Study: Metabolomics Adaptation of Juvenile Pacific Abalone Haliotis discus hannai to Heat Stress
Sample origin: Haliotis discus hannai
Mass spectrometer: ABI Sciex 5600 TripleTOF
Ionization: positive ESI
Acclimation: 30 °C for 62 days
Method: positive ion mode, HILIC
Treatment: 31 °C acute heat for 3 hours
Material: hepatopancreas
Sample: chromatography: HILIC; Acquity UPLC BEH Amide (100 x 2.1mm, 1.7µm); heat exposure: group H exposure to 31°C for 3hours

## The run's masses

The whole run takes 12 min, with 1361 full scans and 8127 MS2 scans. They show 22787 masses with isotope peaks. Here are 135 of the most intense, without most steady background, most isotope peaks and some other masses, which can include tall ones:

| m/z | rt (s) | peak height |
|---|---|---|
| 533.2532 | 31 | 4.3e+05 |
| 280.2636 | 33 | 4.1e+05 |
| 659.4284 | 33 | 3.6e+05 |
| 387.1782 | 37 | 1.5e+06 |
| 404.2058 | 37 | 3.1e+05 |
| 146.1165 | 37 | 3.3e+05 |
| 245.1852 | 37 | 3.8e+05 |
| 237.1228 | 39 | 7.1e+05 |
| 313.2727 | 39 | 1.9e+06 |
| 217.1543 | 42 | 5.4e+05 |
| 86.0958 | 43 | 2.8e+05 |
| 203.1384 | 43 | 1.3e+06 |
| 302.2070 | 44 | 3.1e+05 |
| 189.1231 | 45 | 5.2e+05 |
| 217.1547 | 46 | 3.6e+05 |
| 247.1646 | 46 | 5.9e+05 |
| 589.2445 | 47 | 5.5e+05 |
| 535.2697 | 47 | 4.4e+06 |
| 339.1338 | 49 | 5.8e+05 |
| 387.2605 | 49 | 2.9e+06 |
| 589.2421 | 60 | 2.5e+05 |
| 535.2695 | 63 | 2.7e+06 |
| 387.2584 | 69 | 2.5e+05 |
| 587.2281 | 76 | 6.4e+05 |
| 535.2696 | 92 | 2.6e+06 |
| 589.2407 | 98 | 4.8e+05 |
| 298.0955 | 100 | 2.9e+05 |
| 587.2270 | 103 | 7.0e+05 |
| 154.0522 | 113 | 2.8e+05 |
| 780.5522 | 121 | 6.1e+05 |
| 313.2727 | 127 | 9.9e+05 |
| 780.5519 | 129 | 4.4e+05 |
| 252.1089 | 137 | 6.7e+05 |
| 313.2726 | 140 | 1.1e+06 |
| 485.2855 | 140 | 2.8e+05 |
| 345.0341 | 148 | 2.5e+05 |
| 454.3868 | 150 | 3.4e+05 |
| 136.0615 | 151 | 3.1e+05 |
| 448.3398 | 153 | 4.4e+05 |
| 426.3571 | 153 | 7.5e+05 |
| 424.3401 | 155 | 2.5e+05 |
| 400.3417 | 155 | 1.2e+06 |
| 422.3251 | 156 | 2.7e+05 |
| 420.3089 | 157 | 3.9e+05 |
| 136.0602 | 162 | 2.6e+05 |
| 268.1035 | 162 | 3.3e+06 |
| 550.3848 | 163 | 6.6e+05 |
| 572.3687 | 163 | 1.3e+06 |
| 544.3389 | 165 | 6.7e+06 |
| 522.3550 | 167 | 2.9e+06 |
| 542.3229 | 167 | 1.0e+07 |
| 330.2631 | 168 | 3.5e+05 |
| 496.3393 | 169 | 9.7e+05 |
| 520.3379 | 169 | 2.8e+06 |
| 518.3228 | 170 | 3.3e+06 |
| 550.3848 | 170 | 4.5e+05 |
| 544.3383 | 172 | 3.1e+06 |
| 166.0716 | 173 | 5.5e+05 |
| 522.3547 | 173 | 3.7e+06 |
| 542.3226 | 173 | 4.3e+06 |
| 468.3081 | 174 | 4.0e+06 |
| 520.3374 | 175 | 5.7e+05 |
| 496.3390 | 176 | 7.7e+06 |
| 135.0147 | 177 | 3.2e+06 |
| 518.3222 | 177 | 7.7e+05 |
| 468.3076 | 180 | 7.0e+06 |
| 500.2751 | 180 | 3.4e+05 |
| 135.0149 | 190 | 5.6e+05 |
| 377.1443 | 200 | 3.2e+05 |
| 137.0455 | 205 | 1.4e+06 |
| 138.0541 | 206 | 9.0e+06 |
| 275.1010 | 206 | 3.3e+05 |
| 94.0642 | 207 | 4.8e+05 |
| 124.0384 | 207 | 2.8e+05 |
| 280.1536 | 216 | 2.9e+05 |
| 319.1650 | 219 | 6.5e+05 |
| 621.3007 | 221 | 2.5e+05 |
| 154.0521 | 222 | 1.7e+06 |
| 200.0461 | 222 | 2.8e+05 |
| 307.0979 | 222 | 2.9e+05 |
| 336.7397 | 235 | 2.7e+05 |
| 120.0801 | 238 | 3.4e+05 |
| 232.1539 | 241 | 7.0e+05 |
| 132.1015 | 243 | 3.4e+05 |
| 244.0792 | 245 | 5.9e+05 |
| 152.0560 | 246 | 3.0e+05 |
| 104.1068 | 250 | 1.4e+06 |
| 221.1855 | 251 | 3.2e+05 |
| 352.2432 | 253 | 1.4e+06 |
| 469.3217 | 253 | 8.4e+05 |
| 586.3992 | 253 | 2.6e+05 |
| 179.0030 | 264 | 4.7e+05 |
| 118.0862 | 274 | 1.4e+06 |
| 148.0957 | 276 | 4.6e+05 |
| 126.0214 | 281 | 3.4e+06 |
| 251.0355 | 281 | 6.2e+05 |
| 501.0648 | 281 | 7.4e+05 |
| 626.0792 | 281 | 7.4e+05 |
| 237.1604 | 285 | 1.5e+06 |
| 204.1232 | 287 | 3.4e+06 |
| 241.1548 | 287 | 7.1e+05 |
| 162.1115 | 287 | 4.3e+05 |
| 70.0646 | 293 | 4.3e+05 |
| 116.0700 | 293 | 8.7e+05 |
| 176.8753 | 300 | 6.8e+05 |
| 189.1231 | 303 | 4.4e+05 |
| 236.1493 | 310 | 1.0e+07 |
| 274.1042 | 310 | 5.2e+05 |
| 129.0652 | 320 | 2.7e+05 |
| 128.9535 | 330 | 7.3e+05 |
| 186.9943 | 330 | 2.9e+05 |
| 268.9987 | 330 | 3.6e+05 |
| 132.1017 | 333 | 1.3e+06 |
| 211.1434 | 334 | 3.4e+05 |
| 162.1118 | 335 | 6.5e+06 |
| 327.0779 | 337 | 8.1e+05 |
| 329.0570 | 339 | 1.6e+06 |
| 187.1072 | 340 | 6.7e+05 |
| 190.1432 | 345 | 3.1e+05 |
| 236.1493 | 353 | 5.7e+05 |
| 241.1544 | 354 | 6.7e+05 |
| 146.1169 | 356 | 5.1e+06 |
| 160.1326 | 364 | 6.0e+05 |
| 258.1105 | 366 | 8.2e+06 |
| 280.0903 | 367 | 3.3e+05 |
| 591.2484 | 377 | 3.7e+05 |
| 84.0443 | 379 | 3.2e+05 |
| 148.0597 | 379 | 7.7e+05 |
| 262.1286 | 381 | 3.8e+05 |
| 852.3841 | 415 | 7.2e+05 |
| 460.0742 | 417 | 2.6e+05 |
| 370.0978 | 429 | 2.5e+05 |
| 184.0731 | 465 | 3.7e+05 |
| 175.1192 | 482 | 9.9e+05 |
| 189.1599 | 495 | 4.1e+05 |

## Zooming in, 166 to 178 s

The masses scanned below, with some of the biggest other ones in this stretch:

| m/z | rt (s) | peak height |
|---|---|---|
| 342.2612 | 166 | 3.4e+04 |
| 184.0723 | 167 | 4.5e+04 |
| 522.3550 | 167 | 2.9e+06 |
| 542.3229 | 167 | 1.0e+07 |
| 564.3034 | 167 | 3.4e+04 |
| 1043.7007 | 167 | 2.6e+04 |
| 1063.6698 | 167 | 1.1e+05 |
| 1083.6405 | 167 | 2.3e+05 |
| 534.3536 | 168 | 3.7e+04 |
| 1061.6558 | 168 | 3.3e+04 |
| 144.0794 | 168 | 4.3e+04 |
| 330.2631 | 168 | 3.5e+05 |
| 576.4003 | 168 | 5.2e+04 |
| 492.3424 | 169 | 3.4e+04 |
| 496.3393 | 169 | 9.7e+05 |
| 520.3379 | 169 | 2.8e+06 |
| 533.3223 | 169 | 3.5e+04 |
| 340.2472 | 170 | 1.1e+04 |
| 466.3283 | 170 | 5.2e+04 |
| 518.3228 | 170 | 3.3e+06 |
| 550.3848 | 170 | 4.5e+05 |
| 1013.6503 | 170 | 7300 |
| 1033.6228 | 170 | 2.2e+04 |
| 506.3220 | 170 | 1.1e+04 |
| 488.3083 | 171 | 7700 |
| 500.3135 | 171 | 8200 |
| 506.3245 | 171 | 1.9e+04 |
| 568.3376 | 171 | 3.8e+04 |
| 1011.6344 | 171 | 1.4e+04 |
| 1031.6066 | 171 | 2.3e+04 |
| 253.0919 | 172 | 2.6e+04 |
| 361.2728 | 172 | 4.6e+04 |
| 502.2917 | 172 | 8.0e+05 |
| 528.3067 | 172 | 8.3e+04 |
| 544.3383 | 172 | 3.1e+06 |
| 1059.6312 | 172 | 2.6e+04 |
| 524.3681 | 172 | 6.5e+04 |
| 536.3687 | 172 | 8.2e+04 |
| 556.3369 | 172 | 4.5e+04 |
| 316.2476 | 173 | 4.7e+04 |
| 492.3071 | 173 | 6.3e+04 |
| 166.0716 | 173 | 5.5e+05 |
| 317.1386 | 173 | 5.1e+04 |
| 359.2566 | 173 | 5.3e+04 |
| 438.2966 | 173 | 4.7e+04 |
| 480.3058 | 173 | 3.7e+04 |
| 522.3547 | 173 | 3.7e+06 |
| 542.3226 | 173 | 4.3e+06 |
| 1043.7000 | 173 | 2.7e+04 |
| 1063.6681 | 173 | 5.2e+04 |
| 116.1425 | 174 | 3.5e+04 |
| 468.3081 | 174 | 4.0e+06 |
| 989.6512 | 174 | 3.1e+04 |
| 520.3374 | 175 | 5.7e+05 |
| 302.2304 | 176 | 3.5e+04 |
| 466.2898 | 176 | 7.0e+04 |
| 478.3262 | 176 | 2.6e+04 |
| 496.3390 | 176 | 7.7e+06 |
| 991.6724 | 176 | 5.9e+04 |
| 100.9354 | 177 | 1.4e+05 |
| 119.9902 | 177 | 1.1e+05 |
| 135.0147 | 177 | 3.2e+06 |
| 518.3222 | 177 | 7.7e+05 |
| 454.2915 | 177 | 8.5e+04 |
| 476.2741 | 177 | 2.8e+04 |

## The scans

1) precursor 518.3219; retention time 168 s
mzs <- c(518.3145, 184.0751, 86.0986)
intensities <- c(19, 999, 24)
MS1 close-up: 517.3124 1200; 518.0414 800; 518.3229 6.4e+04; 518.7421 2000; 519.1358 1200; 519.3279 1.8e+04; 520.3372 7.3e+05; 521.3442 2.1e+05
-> Composition C24H50NNaO7P+; not identified further. (p = 0.98) Likely class: Glycerophospholipids. Another ion of the same compound would help confirm this.

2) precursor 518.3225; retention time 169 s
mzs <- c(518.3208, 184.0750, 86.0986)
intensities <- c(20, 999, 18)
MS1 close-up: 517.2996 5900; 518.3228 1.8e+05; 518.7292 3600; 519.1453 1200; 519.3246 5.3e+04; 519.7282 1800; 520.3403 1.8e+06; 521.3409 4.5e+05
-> Composition C24H50NNaO7P+; not identified further. (p = 0.98) Likely class: Glycerophospholipids. Another ion of the same compound would help confirm this.

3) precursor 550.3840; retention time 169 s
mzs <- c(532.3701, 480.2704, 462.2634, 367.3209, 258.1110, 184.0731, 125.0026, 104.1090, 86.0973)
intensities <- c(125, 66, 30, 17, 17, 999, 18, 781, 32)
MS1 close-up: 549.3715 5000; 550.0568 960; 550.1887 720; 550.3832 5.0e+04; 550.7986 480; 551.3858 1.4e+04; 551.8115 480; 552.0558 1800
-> [M+H]+ of LPC 20:1, C28H56NO7P (rule-based lipid annotation).
Peak formulas, by exact mass: 104.1090 = C5H14NO+ | 184.0731 = C5H15NO4P+

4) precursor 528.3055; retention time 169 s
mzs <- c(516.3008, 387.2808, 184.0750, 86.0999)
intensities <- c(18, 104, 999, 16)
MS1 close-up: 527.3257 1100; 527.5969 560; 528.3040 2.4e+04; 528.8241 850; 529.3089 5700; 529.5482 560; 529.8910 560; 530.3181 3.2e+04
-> Composition C25H48NNaO7P+; not identified further. (p = 0.97) Likely class: Glycerophospholipids. Another ion of the same compound would help confirm this.

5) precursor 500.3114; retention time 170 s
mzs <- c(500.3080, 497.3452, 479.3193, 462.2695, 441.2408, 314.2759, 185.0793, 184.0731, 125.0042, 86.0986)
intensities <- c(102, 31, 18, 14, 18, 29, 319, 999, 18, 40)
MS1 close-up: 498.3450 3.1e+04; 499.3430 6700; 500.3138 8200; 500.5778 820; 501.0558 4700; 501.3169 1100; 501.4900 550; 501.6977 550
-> Composition C26H47NO6P+; not identified further. Another ion of the same compound would help confirm this. (p = 0.94).
Peak formulas, by exact mass: 86.0986 = C5H12N+ | 184.0731 = C5H15NO4P+

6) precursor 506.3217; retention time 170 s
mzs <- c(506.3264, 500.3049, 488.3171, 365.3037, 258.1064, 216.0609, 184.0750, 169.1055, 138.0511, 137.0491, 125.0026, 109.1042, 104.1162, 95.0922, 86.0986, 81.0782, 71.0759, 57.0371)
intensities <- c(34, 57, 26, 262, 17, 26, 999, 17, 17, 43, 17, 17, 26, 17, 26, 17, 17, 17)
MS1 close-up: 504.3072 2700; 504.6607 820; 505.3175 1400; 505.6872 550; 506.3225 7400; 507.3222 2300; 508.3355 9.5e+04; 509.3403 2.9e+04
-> Composition C25H49NO7P+; not identified further. (p = 0.99). Likely class: Glycerophospholipids.
Peak formulas, by exact mass: 184.0750 = C5H15NO4P+ | 506.3264 = precursor

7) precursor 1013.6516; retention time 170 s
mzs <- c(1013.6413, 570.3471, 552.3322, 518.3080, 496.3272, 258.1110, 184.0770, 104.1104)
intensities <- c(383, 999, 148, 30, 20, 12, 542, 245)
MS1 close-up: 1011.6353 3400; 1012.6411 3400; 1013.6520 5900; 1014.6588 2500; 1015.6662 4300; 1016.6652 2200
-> Appears at about the same time as scan 1, and together they fit one molecule, C24H50NO7P, as [M+Na]+ there and [2M+Na]+ here. Likely the lipid LPC 16:0 (C24H50NO7P, [2M+Na]+). Another ion of the same compound would help confirm this. (p = 0.74).
Peak formulas, by exact mass: 184.0770 = C12H10NO+

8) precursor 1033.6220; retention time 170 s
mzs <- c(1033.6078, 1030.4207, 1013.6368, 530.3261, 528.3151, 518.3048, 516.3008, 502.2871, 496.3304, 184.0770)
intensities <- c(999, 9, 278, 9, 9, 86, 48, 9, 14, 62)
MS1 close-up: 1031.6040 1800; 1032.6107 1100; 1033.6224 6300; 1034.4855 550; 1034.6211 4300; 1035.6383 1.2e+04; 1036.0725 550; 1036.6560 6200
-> Composition C50H96N2NaO14P2+; not identified further. Another ion of the same compound would help confirm this.

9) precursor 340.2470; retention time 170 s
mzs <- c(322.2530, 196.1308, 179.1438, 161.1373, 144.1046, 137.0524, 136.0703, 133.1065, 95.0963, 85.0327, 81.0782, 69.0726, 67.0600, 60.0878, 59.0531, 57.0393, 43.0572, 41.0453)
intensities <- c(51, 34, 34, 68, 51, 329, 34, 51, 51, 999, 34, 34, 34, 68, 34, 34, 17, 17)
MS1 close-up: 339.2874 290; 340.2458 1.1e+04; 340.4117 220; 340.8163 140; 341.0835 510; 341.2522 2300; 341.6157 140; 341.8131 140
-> Tentative composition C19H34NO4+. Much of the strong signal is not assigned to this ion.

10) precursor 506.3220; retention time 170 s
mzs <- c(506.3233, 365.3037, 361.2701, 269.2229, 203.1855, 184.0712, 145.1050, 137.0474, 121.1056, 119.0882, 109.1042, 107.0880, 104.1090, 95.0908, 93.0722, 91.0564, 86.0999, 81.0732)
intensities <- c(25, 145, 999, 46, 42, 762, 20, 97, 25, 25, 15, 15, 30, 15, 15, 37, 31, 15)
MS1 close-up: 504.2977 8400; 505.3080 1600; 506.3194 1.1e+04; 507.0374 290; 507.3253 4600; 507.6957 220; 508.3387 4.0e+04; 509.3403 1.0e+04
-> Composition C25H49NO7P+; not identified further. (p = 0.97) Likely class: Glycerophospholipids. A better scan would help confirm this.

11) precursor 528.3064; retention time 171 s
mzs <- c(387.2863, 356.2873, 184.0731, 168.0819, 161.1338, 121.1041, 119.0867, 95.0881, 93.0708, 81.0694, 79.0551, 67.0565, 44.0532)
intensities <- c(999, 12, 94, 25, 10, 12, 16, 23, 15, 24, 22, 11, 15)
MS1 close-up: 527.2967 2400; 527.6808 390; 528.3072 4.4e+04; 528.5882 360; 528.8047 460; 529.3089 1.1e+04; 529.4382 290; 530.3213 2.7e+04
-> Comes out with scan 6, and together they fit one molecule, C25H48NO7P, as [M+H]+ there and [M+Na]+ here. That would make the ion C25H48NNaO7P+.
Peak formulas, by exact mass: 387.2863 = C23H40NaO3+ loss of C2H8NO4P

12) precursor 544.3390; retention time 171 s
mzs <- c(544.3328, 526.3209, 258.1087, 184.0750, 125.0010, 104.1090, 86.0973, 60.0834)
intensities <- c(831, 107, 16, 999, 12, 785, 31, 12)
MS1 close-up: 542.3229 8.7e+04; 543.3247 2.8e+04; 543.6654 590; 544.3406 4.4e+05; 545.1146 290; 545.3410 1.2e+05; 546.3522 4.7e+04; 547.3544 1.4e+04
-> Lipid: LPC 20:4 (C28H50NO7P, [M+H]+).
Peak formulas, by exact mass: 104.1090 = C5H14NO+ | 184.0750 = C5H15NO4P+

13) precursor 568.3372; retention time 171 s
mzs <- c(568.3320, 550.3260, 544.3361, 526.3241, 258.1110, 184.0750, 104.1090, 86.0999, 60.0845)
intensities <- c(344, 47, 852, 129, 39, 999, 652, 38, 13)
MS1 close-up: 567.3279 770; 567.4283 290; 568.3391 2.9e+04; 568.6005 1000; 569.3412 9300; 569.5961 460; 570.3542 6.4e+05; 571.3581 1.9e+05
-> Tentatively the lipid LPC 22:6 (C30H50NO7P, [M+H]+). (p = 0.51).
Peak formulas, by exact mass: 104.1090 = C5H14NO+ | 184.0750 = C5H15NO4P+

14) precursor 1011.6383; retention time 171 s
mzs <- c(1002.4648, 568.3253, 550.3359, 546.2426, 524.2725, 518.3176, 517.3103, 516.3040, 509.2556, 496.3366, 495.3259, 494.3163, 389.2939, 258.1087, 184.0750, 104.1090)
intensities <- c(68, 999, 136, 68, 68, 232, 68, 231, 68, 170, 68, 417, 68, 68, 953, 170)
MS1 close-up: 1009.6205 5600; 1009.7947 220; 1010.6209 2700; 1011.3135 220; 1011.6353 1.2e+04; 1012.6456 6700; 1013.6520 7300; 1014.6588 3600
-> Comes out with scan 6, and the two masses fit one molecule, C25H48NO7P, as [M+H]+ there and [2M+H]+ here. That would make the ion C50H97N2O14P2+.
Peak formulas, by exact mass: 104.1090 = C5H14NO+ | 184.0750 = C5H15NO4P+

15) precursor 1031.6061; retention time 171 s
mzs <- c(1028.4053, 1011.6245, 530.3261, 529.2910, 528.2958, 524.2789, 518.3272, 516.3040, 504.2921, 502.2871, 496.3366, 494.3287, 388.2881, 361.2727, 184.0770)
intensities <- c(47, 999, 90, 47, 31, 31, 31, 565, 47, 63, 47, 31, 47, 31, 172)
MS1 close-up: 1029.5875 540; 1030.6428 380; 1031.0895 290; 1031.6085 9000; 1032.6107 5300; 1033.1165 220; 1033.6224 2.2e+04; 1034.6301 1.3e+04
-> Composition C52H93N2O14P2+; not identified further. Another ion of the same compound would help confirm this.

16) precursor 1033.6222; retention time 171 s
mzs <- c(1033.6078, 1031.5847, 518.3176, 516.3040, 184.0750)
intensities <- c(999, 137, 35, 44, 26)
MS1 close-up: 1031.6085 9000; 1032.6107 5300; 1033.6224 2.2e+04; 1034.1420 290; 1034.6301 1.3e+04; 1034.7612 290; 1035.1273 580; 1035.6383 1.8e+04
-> Composition C50H96N2NaO14P2+; not identified further. Another ion of the same compound would help confirm this.

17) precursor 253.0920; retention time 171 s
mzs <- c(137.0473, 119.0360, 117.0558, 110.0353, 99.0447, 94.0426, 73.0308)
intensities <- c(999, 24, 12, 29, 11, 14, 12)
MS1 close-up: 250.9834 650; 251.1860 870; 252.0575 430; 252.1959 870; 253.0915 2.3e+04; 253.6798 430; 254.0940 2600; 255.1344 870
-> Putatively Deoxyinosine (C10H12N4O4, [M+H]+): O=c1[nH]cnc2c1ncn2C1CC(O)C(CO)O1. Belongs to Nucleosides, nucleotides, and analogues / Purine nucleosides.
Peak formulas, by exact mass: 99.0447 = C5H7O2+ loss of C5H6N4O2 | 110.0353 = C4H4N3O+ loss of C6H9NO3 | 117.0558 = C5H9O3+ loss of C5H4N4O | 137.0473 = C5H5N4O+ loss of C5H8O3

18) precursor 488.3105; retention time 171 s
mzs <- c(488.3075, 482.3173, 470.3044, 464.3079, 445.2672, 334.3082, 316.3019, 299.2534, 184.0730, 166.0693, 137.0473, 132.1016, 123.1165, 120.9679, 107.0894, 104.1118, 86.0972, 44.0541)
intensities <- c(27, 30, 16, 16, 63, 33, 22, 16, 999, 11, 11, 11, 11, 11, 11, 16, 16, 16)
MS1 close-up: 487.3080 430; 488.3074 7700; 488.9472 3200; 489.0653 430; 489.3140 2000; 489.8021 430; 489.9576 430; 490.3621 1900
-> Tentatively the lipid LPC 17:2 (C25H48NO7P, [M+H-H2O]+). (p = 0.51).
Peak formulas, by exact mass: 184.0730 = C5H15NO4P+

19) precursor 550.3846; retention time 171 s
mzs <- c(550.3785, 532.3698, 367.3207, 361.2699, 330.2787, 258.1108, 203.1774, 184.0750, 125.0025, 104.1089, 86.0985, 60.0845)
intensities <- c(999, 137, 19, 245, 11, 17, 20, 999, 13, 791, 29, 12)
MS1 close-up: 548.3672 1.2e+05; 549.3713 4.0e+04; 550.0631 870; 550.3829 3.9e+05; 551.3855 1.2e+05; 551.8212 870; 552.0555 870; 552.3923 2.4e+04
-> Fragments are those of a lysophosphatidylcholine. Mass fits LPC 20:1, C28H56NO7P, as [M+H]+.
Peak formulas, by exact mass: 104.1089 = C5H14NO+ | 184.0750 = C5H15NO4P+

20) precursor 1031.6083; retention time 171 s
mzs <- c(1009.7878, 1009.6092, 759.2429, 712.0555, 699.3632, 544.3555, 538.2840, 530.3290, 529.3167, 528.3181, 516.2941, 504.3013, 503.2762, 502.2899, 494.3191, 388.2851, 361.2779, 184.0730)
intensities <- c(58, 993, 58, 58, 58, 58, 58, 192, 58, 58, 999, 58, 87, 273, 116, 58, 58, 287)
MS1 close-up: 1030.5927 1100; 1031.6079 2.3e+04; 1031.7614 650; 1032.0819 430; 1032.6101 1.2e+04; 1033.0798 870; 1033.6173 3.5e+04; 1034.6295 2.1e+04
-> Tentative composition C52H93N2O14P2+. Another ion of the same compound would help confirm this.

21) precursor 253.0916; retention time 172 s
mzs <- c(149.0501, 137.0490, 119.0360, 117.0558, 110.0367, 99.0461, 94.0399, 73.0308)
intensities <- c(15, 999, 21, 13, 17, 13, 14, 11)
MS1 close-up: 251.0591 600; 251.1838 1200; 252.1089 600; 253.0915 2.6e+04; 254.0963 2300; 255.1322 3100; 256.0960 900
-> C10H12N4O4, seen as [M+H]+. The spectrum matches Deoxyinosine, O=c1[nH]cnc2c1ncn2C1CC(O)C(CO)O1 (MSI level 2).
Peak formulas, by exact mass: 99.0461 = C5H7O2+ loss of C5H6N4O2 | 110.0367 = C4H4N3O+ loss of C6H9NO3 | 117.0558 = C5H9O3+ loss of C5H4N4O

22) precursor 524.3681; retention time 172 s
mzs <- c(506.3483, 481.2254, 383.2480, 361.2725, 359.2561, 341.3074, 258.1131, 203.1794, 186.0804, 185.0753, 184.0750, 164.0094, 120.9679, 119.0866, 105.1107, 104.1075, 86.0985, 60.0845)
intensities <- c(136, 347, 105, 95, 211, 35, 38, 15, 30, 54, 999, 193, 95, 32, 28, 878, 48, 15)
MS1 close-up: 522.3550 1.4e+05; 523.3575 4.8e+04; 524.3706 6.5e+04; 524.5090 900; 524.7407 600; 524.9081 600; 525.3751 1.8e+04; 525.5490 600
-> Level 3: LPC 18:0 | C26H54NO7P | [M+H]+. Branching and the place of the chain on the backbone are not determined.
Peak formulas, by exact mass: 86.0985 = C5H12N+ | 104.1075 = C5H14NO+ | 120.9679 = C2H2O4P+ | 184.0750 = C5H15NO4P+

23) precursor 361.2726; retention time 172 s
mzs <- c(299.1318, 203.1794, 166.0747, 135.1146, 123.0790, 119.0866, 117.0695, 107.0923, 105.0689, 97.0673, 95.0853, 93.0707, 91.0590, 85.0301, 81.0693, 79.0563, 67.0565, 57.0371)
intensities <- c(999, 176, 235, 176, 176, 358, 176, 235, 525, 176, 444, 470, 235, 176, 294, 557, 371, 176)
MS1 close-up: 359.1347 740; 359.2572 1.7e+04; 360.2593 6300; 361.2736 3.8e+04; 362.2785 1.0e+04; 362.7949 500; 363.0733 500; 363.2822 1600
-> Composition C23H37O3+; not identified further.

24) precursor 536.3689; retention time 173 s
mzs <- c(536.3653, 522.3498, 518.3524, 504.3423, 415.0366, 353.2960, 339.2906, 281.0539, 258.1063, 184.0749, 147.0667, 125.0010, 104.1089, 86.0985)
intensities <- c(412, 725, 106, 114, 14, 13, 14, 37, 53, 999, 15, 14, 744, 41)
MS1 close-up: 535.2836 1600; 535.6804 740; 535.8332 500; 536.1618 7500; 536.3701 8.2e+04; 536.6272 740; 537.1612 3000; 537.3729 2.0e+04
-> lysophosphatidylcholine; LPC 19:1; C27H54NO7P; [M+H]+. The chain is known only by its carbons and double bonds.
Peak formulas, by exact mass: 86.0985 = C5H12N+ | 104.1089 = C5H14NO+ | 184.0749 = C5H15NO4P+

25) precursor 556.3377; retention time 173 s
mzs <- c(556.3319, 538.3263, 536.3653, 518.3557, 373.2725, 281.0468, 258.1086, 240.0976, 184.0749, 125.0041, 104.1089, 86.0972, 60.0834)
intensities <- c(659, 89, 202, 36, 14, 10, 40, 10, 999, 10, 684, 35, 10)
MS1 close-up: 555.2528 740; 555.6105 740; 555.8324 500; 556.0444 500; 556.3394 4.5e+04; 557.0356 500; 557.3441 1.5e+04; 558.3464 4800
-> [M+H]+ of LPC 21:5, C29H50NO7P (rule-based lipid annotation).
Peak formulas, by exact mass: 104.1089 = C5H14NO+ | 184.0749 = C5H15NO4P+

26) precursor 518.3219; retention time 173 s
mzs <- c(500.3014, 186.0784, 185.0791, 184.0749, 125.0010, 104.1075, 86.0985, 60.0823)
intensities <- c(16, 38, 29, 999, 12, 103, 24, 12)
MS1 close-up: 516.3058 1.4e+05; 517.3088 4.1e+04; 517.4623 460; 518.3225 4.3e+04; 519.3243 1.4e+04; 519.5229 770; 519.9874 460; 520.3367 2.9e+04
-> Elutes with scan 7, and the two masses fit one molecule, C24H50NO7P, as [2M+Na]+ there and [M+Na]+ here. That would make the ion C24H50NNaO7P+.
Peak formulas, by exact mass: 104.1075 = C5H14NO+

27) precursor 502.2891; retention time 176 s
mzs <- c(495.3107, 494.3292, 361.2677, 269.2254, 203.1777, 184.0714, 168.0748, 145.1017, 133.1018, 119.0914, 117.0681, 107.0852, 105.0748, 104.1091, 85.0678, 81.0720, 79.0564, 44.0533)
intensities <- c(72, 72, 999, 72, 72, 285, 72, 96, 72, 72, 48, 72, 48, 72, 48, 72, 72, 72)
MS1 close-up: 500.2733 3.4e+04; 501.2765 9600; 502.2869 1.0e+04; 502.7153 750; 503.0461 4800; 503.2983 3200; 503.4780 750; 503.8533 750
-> Composition C23H46NNaO7P+; not identified further. (p = 0.92). Likely class: Glycerophospholipids. Another ion of the same compound would help confirm this.
Peak formulas, by exact mass: 79.0564 = C6H7+ | 81.0720 = C6H9+ | 104.1091 = C5H14NO+ | 133.1018 = C10H13+ | 145.1017 = C11H13+

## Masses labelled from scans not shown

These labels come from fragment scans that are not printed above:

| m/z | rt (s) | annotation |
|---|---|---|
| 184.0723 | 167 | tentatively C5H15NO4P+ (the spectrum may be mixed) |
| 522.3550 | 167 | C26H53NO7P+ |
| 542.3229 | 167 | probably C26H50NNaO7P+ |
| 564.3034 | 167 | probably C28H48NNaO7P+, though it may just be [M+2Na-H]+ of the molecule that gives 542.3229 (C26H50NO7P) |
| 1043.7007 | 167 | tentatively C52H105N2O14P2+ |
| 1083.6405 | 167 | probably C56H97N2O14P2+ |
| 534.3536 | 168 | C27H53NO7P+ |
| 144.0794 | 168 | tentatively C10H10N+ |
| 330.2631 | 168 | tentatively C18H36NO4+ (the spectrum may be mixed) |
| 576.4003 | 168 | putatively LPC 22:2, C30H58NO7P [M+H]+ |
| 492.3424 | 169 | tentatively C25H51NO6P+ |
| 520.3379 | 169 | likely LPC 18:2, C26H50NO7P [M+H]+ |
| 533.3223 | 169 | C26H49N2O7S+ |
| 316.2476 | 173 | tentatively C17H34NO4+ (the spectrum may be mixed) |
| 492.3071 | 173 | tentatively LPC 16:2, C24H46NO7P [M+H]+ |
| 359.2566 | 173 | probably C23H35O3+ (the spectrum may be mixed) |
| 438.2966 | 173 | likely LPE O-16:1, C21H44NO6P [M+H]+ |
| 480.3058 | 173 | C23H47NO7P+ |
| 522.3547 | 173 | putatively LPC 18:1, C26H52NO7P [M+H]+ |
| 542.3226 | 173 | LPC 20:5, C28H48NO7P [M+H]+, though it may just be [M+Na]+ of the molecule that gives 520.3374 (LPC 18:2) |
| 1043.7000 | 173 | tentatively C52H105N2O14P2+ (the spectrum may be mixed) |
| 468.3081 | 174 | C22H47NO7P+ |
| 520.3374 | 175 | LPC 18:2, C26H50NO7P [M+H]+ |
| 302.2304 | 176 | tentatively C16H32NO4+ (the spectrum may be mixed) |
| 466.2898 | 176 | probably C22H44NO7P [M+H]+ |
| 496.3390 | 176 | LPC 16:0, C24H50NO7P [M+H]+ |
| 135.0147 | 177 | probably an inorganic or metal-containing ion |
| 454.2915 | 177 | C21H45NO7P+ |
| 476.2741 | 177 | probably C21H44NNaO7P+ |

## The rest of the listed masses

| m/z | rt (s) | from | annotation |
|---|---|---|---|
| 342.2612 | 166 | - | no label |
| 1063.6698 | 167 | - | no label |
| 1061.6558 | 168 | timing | probably [2M+Na]+ of the molecule that gives 520.3379 (likely LPC 18:2) |
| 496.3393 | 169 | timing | probably [M+H]+ of the molecule that gives 1013.6503 (likely LPC 16:0) |
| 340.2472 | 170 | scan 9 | tentatively C19H34NO4+ (the spectrum may be mixed) |
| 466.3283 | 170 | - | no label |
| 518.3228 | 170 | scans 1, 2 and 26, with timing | probably [M+Na]+ of the molecule that gives 1013.6503 (likely LPC 16:0) |
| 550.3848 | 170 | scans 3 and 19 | LPC 20:1, C28H56NO7P [M+H]+ |
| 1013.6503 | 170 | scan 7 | likely LPC 16:0, C24H50NO7P [2M+Na]+ |
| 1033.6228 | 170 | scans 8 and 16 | probably C50H96N2NaO14P2+ |
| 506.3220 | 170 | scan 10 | probably C25H49NO7P+ |
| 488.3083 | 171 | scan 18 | tentatively LPC 17:2, C25H48NO7P [M+H-H2O]+ |
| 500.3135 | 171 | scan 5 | probably C26H47NO6P+ |
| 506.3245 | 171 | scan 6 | C25H49NO7P+, which with 528.3067 fits [M+H]+ of C25H48NO7P |
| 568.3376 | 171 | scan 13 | tentatively LPC 22:6, C30H50NO7P [M+H]+ |
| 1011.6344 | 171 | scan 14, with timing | probably [2M+H]+ of the molecule that gives 488.3083 (tentatively LPC 17:2) |
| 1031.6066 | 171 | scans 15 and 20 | probably C52H93N2O14P2+ |
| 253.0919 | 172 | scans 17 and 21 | putatively Deoxyinosine, C10H12N4O4 [M+H]+ |
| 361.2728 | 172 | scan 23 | probably C23H37O3+ |
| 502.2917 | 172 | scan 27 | probably C23H46NNaO7P+ |
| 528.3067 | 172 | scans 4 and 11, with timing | probably [M+Na]+ of the molecule that gives 506.3245 (C25H48NO7P) |
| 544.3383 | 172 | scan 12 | LPC 20:4, C28H50NO7P [M+H]+ |
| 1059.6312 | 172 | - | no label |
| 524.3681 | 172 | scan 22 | LPC 18:0, C26H54NO7P [M+H]+ |
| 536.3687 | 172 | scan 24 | LPC 19:1, C27H54NO7P [M+H]+ |
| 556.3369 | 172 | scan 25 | LPC 21:5, C29H50NO7P [M+H]+ |
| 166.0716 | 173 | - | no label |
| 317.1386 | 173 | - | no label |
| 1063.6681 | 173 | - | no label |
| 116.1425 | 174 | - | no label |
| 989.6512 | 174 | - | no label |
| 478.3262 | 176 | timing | probably [M+H-H2O]+ of the molecule that gives 496.3390 (LPC 16:0) |
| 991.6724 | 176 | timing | probably [2M+H]+ of the molecule that gives 496.3390 (LPC 16:0) |
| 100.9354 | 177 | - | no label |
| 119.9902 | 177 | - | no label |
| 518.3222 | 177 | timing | probably [M+Na]+ of the molecule that gives 496.3390 (LPC 16:0) |

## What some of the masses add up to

- At 169 s, 2 masses probably come from one molecule, likely LPC 18:2 (C26H50NO7P): 520.3379 [M+H]+ and 1061.6558 [2M+Na]+.
- At 170 s, 3 masses probably come from one molecule, likely LPC 16:0 (C24H50NO7P): 1013.6503 [2M+Na]+, 496.3393 [M+H]+ and 518.3228 [M+Na]+.
- At 171 s, 2 masses probably come from one molecule, tentatively LPC 17:2 (C25H48NO7P): 488.3083 [M+H-H2O]+ and 1011.6344 [2M+H]+.
- At 171 s, 2 masses probably come from one molecule, C25H48NO7P: 506.3245 [M+H]+ and 528.3067 [M+Na]+.
- At 176 s, 4 masses probably come from one molecule, LPC 16:0 (C24H50NO7P): 496.3390 [M+H]+, 518.3222 [M+Na]+, 478.3262 [M+H-H2O]+ and 991.6724 [2M+H]+.